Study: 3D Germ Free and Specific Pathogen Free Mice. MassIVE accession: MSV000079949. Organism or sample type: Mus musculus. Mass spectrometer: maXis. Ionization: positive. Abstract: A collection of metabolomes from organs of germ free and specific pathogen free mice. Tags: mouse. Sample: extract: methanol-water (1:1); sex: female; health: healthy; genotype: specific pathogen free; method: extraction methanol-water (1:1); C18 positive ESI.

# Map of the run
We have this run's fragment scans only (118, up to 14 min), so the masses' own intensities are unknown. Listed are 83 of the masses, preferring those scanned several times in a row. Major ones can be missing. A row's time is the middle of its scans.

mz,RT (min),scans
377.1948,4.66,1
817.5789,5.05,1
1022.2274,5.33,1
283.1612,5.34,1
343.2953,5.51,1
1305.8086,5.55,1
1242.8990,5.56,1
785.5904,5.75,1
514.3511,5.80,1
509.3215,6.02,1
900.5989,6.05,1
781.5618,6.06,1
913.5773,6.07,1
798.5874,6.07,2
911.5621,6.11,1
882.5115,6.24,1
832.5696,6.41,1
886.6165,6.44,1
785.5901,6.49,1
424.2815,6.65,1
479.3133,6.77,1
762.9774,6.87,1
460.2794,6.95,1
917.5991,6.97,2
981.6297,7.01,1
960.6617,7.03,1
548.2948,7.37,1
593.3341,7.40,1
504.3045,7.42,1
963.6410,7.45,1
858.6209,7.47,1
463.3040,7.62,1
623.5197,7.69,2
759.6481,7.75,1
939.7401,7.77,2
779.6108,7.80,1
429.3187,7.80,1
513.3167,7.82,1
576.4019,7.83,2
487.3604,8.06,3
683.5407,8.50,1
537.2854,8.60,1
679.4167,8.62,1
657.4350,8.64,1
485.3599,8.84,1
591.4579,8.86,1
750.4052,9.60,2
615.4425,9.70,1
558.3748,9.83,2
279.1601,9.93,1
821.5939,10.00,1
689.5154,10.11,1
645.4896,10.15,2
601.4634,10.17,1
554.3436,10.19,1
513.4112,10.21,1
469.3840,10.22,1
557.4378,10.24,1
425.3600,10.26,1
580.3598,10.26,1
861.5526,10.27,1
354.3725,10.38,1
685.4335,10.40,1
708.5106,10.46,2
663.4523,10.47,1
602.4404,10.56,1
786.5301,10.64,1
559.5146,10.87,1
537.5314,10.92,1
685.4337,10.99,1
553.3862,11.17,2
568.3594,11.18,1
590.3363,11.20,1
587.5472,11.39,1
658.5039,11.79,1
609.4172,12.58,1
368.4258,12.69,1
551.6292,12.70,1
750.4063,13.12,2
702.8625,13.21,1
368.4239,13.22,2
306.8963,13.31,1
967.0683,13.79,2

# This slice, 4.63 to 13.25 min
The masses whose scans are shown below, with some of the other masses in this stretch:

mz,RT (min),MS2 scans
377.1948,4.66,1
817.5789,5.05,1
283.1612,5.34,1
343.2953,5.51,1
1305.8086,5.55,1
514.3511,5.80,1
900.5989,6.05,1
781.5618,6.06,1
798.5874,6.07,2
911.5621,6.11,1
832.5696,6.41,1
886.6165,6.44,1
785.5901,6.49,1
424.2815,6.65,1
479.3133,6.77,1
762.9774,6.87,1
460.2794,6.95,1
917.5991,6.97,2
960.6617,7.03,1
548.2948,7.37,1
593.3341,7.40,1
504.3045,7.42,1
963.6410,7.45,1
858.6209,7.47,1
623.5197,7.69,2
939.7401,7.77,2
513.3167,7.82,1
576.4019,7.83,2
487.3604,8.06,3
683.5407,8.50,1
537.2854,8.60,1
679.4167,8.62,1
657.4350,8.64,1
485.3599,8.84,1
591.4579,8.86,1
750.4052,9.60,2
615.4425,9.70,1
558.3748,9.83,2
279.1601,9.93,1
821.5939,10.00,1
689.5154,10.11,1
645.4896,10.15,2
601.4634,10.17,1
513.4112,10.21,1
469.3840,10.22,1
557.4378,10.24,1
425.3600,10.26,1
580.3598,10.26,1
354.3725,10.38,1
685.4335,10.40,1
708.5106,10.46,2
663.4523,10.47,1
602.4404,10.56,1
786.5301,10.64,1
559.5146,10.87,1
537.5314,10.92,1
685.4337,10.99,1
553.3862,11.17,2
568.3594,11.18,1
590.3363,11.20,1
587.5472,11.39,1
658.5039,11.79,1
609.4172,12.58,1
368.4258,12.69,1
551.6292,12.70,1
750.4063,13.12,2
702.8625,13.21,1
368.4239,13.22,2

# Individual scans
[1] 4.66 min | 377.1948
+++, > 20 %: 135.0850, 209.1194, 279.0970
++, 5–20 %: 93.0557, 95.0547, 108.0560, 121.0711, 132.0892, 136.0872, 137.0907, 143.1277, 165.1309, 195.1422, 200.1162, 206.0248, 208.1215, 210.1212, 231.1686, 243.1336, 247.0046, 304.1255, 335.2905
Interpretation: The ion is C21H29O6+. This scan alone may not settle the call. Much of the strong signal is not assigned to this ion.

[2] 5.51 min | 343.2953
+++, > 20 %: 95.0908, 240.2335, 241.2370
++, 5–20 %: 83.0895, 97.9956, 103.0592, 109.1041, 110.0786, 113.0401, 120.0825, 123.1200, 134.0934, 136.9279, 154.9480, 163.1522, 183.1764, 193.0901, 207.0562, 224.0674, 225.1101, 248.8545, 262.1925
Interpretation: Tentative composition C19H39N2O3+.
Annotated peaks:
240.2335 C15H30NO+ (C4H9NO2 lost)

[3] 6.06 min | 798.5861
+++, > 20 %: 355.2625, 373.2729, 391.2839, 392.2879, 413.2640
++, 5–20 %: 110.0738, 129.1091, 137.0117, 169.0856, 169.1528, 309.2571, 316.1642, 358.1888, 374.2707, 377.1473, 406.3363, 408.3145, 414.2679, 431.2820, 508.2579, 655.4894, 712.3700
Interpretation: Tentative composition C48H80NO8+. Another ion of the same compound would help confirm this.
Annotated peaks:
655.4894 C41H67O6+ (C7H13NO2 lost)
391.2839 C24H39O4+
374.2707 C23H36NO3+
373.2729 C24H37O3+
355.2625 C24H35O2+
309.2571 C23H33+
169.0856 C9H13O3+

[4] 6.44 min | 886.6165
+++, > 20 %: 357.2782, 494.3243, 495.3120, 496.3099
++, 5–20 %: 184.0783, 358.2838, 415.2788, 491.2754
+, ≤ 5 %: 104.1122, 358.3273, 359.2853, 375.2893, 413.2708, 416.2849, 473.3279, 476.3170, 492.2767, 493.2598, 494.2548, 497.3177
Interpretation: Tentative composition C48H89NO11P+.
Annotated peaks:
495.3120 C27H46NO5P+•
494.3243 C24H49NO7P+
491.2754 C24H44O8P+
357.2782 C24H37O2+

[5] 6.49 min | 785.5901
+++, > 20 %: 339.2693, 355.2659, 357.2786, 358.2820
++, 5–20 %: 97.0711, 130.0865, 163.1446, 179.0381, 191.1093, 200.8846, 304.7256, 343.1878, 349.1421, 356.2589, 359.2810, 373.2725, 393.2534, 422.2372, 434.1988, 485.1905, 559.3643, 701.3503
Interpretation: The ion is C48H81O8+. This scan alone may not settle the call. Much of the strong signal is not assigned to this ion.

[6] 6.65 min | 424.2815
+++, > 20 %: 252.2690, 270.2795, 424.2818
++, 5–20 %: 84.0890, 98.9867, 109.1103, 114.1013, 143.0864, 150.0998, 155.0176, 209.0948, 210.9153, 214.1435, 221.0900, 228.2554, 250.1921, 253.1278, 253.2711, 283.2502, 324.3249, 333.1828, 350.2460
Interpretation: Tentative composition C20H43NO6P+. This scan alone may not settle the call.
Annotated peaks:
424.2818 C20H43NO6P+ (precursor)
350.2460 C17H37NO4P+ (C3H6O2 lost)
270.2795 C17H36NO+ (C3H7O5P lost)
252.2690 C17H34N+ (C3H9O6P lost)
214.1435 C11H20NO3+
143.0864 C11H11+

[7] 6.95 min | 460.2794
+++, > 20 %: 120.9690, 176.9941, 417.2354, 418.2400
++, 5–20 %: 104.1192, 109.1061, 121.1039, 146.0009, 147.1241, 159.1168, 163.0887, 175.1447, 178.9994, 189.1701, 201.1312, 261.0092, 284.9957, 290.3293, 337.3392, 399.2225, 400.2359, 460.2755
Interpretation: Probably LPE O-16:1, C21H44NO6P, as [M+Na]+.
Annotated peaks:
460.2755 C21H44NNaO6P+ (precursor)
417.2354 C19H39NaO6P+ (C2H5N lost)
159.1168 C12H15+
146.0009 C4H5NO3P+
120.9690 C2H2O4P+

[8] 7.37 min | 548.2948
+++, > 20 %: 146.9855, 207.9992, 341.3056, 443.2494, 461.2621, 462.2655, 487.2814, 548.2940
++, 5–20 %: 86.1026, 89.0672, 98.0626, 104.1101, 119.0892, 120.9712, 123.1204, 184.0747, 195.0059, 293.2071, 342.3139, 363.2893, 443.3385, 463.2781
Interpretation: The ion is C24H48NNaO9P+.

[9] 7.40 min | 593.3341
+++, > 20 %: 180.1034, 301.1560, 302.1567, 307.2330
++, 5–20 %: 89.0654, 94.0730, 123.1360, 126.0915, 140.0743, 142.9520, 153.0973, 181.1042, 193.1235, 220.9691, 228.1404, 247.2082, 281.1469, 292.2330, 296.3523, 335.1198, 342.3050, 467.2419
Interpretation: Tentative composition C33H45N4O6+. This scan alone may not settle the call.
Annotated peaks:
467.2419 C28H35O6+ (C5H10N4 lost)
307.2330 C13H31N4O4+
301.1560 C17H21N2O3+
281.1469 C9H21N4O6+
126.0915 C7H12NO+
Structure candidates for C33H44N4O6 [M+H]+, most likely first:
Urobilinogen, CCC1=C(C)C(Cc2[nH]c(Cc3[nH]c(CC4NC(=O)C(C)=C4CC)c(C)c3CCC(=O)O)c(CCC(=O)O)c2C)NC1=O, p=0.24
CCC1=C(C)C(Cc2[nH]c(Cc3[nH]c(C=C4NC(=O)C(C)C4CC)c(C)c3CCC(O)O)c(CCC(=O)O)c2C)=NC1=O, p=0.03
CCC1=C(C)C(Cc2[nH]c(Cc3[nH]c(C=C4NC(O)C(C)C4CC)c(C)c3CCC(=O)O)c(CCC(=O)O)c2C)=NC1=O, p=0.03
not listed, p=0.70

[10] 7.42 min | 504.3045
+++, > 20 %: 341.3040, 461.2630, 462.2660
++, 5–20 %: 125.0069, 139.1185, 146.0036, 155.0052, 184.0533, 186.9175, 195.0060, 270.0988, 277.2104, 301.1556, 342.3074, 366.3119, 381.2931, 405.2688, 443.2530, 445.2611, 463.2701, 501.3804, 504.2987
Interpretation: A weak lead: LPE 18:0, C23H48NO7P, [M+Na]+.
Annotated peaks:
461.2630 C21H43NaO7P+ (C2H5N lost)
443.2530 C21H41NaO6P+ (C2H7NO lost)
366.3119 C19H45NO3P+ (C4H3NaO4 lost)
341.3040 C21H41O3+ (C2H7NNaO4P lost)
301.1556 C13H27NaO4P+

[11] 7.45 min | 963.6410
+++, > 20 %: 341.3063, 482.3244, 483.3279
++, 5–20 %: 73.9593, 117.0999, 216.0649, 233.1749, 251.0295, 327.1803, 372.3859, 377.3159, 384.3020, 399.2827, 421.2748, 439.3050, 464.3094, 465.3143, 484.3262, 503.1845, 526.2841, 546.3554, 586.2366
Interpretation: Comes out with scan 10, and together they fit one molecule, C23H48NO7P, as [M+Na]+ there and [2M+H]+ here. So this ion is probably C46H97N2O14P2+.
Annotated peaks:
586.2366 C20H46NO14P2+
439.3050 C25H43O6+
372.3859 C23H50NO2+
327.1803 C17H27O6+
251.0295 C10H7N2O6+
233.1749 C12H25O4+
216.0649 C12H10NO3+

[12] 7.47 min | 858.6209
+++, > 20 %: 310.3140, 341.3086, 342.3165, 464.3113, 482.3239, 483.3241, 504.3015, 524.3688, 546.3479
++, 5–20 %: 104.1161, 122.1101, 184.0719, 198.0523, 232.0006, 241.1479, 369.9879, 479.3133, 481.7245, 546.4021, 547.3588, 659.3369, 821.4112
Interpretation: Tentative composition C47H89NO10P+.
Annotated peaks:
547.3588 C25H56O10P+
524.3688 C26H55NO7P+
483.3241 C27H48O5P+
482.3239 C23H49NO7P+
479.3133 C24H48O7P+
464.3113 C23H47NO6P+
342.3165 C24H40N+
341.3086 C24H39N+•
232.0006 C7H7NO6P+
198.0523 C5H13NO5P+

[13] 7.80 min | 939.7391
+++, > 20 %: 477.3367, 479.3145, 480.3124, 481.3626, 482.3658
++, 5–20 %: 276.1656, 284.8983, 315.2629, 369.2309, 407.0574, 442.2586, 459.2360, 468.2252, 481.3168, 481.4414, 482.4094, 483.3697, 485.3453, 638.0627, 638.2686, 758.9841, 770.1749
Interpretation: Tentative composition C60H100NaO6+. Another ion of the same compound would help confirm this.

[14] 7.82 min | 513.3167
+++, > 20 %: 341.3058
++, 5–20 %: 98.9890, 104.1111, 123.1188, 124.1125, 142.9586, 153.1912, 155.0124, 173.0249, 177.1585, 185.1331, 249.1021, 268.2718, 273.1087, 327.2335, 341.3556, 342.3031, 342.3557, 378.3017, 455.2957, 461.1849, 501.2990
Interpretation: Probably LPG 18:0, C24H49O9P, as [M+H]+.
Annotated peaks:
341.3058 C21H41O3+ (C3H9O6P lost)
273.1087 C9H22O7P+
185.1331 C14H17+

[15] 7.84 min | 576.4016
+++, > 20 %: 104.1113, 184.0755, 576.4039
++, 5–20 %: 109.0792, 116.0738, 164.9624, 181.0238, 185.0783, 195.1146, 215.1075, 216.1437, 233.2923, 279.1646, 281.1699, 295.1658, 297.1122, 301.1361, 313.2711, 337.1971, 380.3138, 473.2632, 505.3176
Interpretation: Probably LPC 22:2, C30H58NO7P, as [M+H]+.
Annotated peaks:
576.4039 C30H59NO7P+ (precursor)
380.3138 C23H42NO3+ (C7H17O4P lost)
295.1658 C13H28O5P+
215.1075 C14H15O2+
195.1146 C8H20O3P+
184.0755 C12H10NO+

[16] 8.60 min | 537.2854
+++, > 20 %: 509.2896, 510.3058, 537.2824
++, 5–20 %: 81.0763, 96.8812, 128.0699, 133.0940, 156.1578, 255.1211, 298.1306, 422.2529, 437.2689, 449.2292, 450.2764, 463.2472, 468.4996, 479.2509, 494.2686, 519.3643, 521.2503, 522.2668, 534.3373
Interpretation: Tentative composition C33H37N4O3+.

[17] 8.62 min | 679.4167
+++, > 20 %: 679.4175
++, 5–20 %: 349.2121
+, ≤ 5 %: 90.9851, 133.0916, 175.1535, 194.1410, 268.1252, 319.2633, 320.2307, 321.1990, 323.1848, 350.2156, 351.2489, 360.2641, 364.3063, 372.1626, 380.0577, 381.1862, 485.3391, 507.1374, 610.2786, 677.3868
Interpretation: Tentative composition C39H60NaO8+. Another ion of the same compound would help confirm this.

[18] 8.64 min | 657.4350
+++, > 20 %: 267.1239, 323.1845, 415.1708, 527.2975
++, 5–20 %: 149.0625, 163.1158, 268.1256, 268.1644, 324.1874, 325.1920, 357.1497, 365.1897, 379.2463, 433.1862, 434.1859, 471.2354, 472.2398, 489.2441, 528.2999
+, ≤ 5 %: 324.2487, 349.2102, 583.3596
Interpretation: Tentatively CC(C)(C)c1cc(CCC(=O)OCC(CO)(CO)COC(=O)CCc2cc(C(C)(C)C)c(O)c(C(C)(C)C)c2)cc(C(C)(C)C)c1O (C39H60O8, [M+H]+). Likely class: Benzene and substituted derivatives.
Annotated peaks:
583.3596 C35H51O7+ (C4H10O lost)
527.2975 C31H43O7+ (C8H18O lost)
471.2354 C27H35O7+ (C12H26O lost)
433.1862 C23H29O8+
379.2463 C22H35O5+
357.1497 C24H21O3+
323.1845 C18H27O5+
267.1239 C14H19O5+
Structure candidates for C39H60O8 [M+H]+, most likely first:
CC(C)(C)c1cc(CCC(=O)OCC(CO)(CO)COC(=O)CCc2cc(C(C)(C)C)c(O)c(C(C)(C)C)c2)cc(C(C)(C)C)c1O, p=0.61
CC(C)(C)c1cc(CCC(=O)OCC(C)(COC(=O)CCc2cc(C(C)(C)C)c(O)c(C(C)(C)C)c2)C(O)O)cc(C(C)(C)C)c1O, p=0.07
not listed, p=0.32

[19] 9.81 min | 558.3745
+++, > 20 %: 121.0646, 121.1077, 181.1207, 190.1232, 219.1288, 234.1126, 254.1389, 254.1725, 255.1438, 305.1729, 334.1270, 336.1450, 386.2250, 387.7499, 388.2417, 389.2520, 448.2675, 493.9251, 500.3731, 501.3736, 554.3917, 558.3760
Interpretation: No confident match or formula.

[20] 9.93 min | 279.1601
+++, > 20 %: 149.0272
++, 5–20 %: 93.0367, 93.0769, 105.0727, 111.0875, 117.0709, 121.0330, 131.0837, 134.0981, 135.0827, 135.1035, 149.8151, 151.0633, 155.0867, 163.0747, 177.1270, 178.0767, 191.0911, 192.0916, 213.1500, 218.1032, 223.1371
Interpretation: Tentative composition C16H23O4+. Much of the strong signal is not assigned to this ion.

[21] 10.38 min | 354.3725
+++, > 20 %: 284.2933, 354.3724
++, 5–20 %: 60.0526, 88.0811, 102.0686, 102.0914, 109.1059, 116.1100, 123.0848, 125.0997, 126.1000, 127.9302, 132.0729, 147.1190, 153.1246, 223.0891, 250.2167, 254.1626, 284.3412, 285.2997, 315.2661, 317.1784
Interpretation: Ion C23H48NO+, likely [M+H]+ of C23H47NO; structure open.

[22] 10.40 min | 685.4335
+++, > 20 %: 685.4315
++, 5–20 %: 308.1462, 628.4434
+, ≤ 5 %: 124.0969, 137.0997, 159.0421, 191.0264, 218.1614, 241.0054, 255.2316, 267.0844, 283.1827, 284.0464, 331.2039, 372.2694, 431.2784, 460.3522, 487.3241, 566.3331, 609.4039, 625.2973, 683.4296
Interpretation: The ion is C42H63NaO4P+. Another ion of the same compound would help confirm this.

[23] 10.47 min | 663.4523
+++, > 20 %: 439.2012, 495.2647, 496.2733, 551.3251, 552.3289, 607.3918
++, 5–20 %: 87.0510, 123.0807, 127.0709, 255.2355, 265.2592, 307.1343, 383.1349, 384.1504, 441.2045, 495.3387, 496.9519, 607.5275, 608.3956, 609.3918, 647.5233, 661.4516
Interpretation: [M+H]+ of C42H63O4P. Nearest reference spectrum Tris(2,4-di-tert-butylphenyl)phosphate, c1(C(C)(C)C)ccc(OP(=O)(Oc2ccc(C(C)(C)C)cc2C(C)(C)C)Oc2ccc(C(C)(C)C)cc2C(C)(C)C)c(C(C)(C)C)c1; the fit is partial, so an isomer is as likely.
Annotated peaks:
607.3918 C38H56O4P+ (C4H8 lost)
551.3251 C34H48O4P+ (C8H16 lost)
496.2733 C30H41O4P+•
495.2647 C30H40O4P+ (C12H24 lost)
439.2012 C26H32O4P+

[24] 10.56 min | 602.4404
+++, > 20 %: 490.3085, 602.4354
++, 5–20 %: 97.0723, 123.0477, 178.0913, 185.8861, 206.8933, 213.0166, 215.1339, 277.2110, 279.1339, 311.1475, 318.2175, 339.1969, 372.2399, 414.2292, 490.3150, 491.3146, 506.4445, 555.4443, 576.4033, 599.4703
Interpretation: Tentative composition C34H61NNaO6+. This scan alone may not settle the call.

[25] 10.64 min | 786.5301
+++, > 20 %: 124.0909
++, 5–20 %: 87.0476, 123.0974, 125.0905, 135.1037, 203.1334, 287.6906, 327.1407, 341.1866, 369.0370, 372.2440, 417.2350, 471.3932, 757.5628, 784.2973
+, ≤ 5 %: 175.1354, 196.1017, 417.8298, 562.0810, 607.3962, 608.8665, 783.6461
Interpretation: Tentative composition C42H77NO10P+. This scan alone may not settle the call. Much of the strong signal is not assigned to this ion.

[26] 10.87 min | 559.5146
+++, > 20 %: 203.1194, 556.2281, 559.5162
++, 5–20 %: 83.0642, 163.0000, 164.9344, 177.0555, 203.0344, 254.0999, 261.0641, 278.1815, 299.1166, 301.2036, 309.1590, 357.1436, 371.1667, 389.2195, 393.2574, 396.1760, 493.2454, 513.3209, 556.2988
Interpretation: Tentative composition C34H68N2NaO2+. Another ion of the same compound would help confirm this. Much of the strong signal is not assigned to this ion.

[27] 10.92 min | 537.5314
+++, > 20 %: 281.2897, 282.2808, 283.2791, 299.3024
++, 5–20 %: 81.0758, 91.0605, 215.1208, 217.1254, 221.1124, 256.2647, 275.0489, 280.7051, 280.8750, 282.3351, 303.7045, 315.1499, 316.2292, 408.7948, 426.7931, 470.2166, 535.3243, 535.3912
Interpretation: Tentative composition C34H69N2O2+. This scan alone may not settle the call. Much of the strong signal is not assigned to this ion.

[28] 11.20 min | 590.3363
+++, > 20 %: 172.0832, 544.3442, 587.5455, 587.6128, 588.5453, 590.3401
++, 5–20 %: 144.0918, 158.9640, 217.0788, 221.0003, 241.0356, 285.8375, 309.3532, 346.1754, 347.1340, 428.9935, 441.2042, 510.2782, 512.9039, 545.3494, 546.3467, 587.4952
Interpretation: Neutral losses: CO2 to 546.3467.

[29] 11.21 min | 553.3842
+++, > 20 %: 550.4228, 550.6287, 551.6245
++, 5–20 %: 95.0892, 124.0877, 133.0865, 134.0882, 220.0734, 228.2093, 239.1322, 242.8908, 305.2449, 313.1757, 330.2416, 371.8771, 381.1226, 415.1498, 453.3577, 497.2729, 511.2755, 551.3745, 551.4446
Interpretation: Tentative composition C33H54NaO5+. This scan alone may not settle the call. Much of the strong signal is not assigned to this ion.

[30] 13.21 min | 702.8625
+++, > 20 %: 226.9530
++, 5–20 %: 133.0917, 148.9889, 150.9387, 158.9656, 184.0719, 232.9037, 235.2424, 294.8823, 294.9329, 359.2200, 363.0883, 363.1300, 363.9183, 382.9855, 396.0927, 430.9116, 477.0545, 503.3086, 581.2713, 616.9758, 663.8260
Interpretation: Reads as salt cluster ion. This scan alone may not settle the call.

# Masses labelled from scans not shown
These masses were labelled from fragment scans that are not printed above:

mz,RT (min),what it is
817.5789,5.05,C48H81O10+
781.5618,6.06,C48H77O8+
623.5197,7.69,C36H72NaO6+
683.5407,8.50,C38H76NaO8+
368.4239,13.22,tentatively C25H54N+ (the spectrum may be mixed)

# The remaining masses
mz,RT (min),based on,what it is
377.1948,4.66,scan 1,probably C21H29O6+ (the spectrum may be mixed)
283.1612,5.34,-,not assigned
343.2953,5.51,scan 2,tentatively C19H39N2O3+
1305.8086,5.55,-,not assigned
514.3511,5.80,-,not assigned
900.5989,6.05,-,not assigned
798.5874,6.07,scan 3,tentatively C48H80NO8+
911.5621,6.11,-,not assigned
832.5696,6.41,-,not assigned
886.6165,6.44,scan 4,tentatively C48H89NO11P+
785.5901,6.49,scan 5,probably C48H81O8+ (the spectrum may be mixed)
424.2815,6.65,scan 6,tentatively C20H43NO6P+
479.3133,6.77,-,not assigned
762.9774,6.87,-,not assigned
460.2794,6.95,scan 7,"likely LPE O-16:1, C21H44NO6P [M+Na]+"
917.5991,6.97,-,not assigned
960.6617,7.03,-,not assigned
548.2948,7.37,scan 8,probably C24H48NNaO9P+
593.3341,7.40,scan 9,tentatively C33H45N4O6+
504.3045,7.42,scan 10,"tentatively LPE 18:0, C23H48NO7P [M+Na]+"
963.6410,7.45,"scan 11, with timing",probably [2M+H]+ of the molecule that gives 504.3045 (tentatively LPE 18:0)
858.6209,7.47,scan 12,tentatively C47H89NO10P+
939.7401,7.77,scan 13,tentatively C60H100NaO6+
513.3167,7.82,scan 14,"likely LPG 18:0, C24H49O9P [M+H]+"
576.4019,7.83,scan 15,"likely LPC 22:2, C30H58NO7P [M+H]+"
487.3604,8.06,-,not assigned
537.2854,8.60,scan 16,tentatively C33H37N4O3+
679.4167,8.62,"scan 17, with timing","probably [M+Na]+ of the molecule that gives 657.4350 (C39H60O8), usually a lab contaminant"
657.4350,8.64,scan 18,"tentatively CC(C)(C)c1cc(CCC(=O)OCC(CO)(CO)COC(=O)CCc2cc(C(C)(C)C)c(O)c(C(C)(C)C)c2)cc(C(C)(C)C)c1O, C39H60O8 [M+H]+, usually a lab contaminant"
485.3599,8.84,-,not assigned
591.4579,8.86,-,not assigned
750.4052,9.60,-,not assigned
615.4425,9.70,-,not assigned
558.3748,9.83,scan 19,not assigned
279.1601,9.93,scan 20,tentatively C16H23O4+ (the spectrum may be mixed)
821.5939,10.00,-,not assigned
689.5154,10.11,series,"likely an ethoxylated polymer, in a series 44.026 Da apart in neutral mass"
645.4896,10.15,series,"likely an ethoxylated polymer, in a series 44.026 Da apart in neutral mass"
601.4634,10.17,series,"likely an ethoxylated polymer, in a series 44.026 Da apart in neutral mass"
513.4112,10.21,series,"likely an ethoxylated polymer, in a series 44.026 Da apart in neutral mass"
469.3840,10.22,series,"likely an ethoxylated polymer, in a series 44.026 Da apart in neutral mass"
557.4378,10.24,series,"likely an ethoxylated polymer, in a series 44.026 Da apart in neutral mass"
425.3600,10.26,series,"likely an ethoxylated polymer, in a series 44.026 Da apart in neutral mass"
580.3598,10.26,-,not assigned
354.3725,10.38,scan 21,probably C23H47NO [M+H]+
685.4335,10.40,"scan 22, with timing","probably [M+Na]+ of the molecule that gives 663.4523 (tentatively Tris(2,4-di-tert-butylphenyl)phosphate or an isomer), usually a lab contaminant"
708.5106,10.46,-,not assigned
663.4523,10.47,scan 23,"tentatively Tris(2,4-di-tert-butylphenyl)phosphate or an isomer, C42H63O4P [M+H]+, usually a lab contaminant"
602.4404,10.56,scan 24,tentatively C34H61NNaO6+
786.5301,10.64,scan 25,tentatively C42H77NO10P+ (the spectrum may be mixed)
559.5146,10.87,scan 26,tentatively C34H68N2NaO2+ (the spectrum may be mixed)
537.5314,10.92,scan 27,tentatively C34H69N2O2+ (the spectrum may be mixed)
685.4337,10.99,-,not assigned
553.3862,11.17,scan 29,tentatively C33H54NaO5+ (the spectrum may be mixed)
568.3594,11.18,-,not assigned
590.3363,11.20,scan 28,not assigned
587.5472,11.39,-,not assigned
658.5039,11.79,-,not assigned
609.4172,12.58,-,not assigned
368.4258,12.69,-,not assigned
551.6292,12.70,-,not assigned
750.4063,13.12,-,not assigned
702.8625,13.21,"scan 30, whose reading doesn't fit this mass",not assigned

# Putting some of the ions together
- At 7.42 min, 2 masses probably come from one molecule, tentatively LPE 18:0 (C23H48NO7P): 504.3045 [M+Na]+ and 963.6410 [2M+H]+.
- At 8.64 min, 2 masses probably come from one molecule, tentatively CC(C)(C)c1cc(CCC(=O)OCC(CO)(CO)COC(=O)CCc2cc(C(C)(C)C)c(O)c(C(C)(C)C)c2)cc(C(C)(C)C)c1O (C39H60O8), usually a lab contaminant: 657.4350 [M+H]+ and 679.4167 [M+Na]+.
- At 10.47 min, 2 masses probably come from one molecule, tentatively Tris(2,4-di-tert-butylphenyl)phosphate or an isomer (C42H63O4P), usually a lab contaminant: 663.4523 [M+H]+ and 685.4335 [M+Na]+.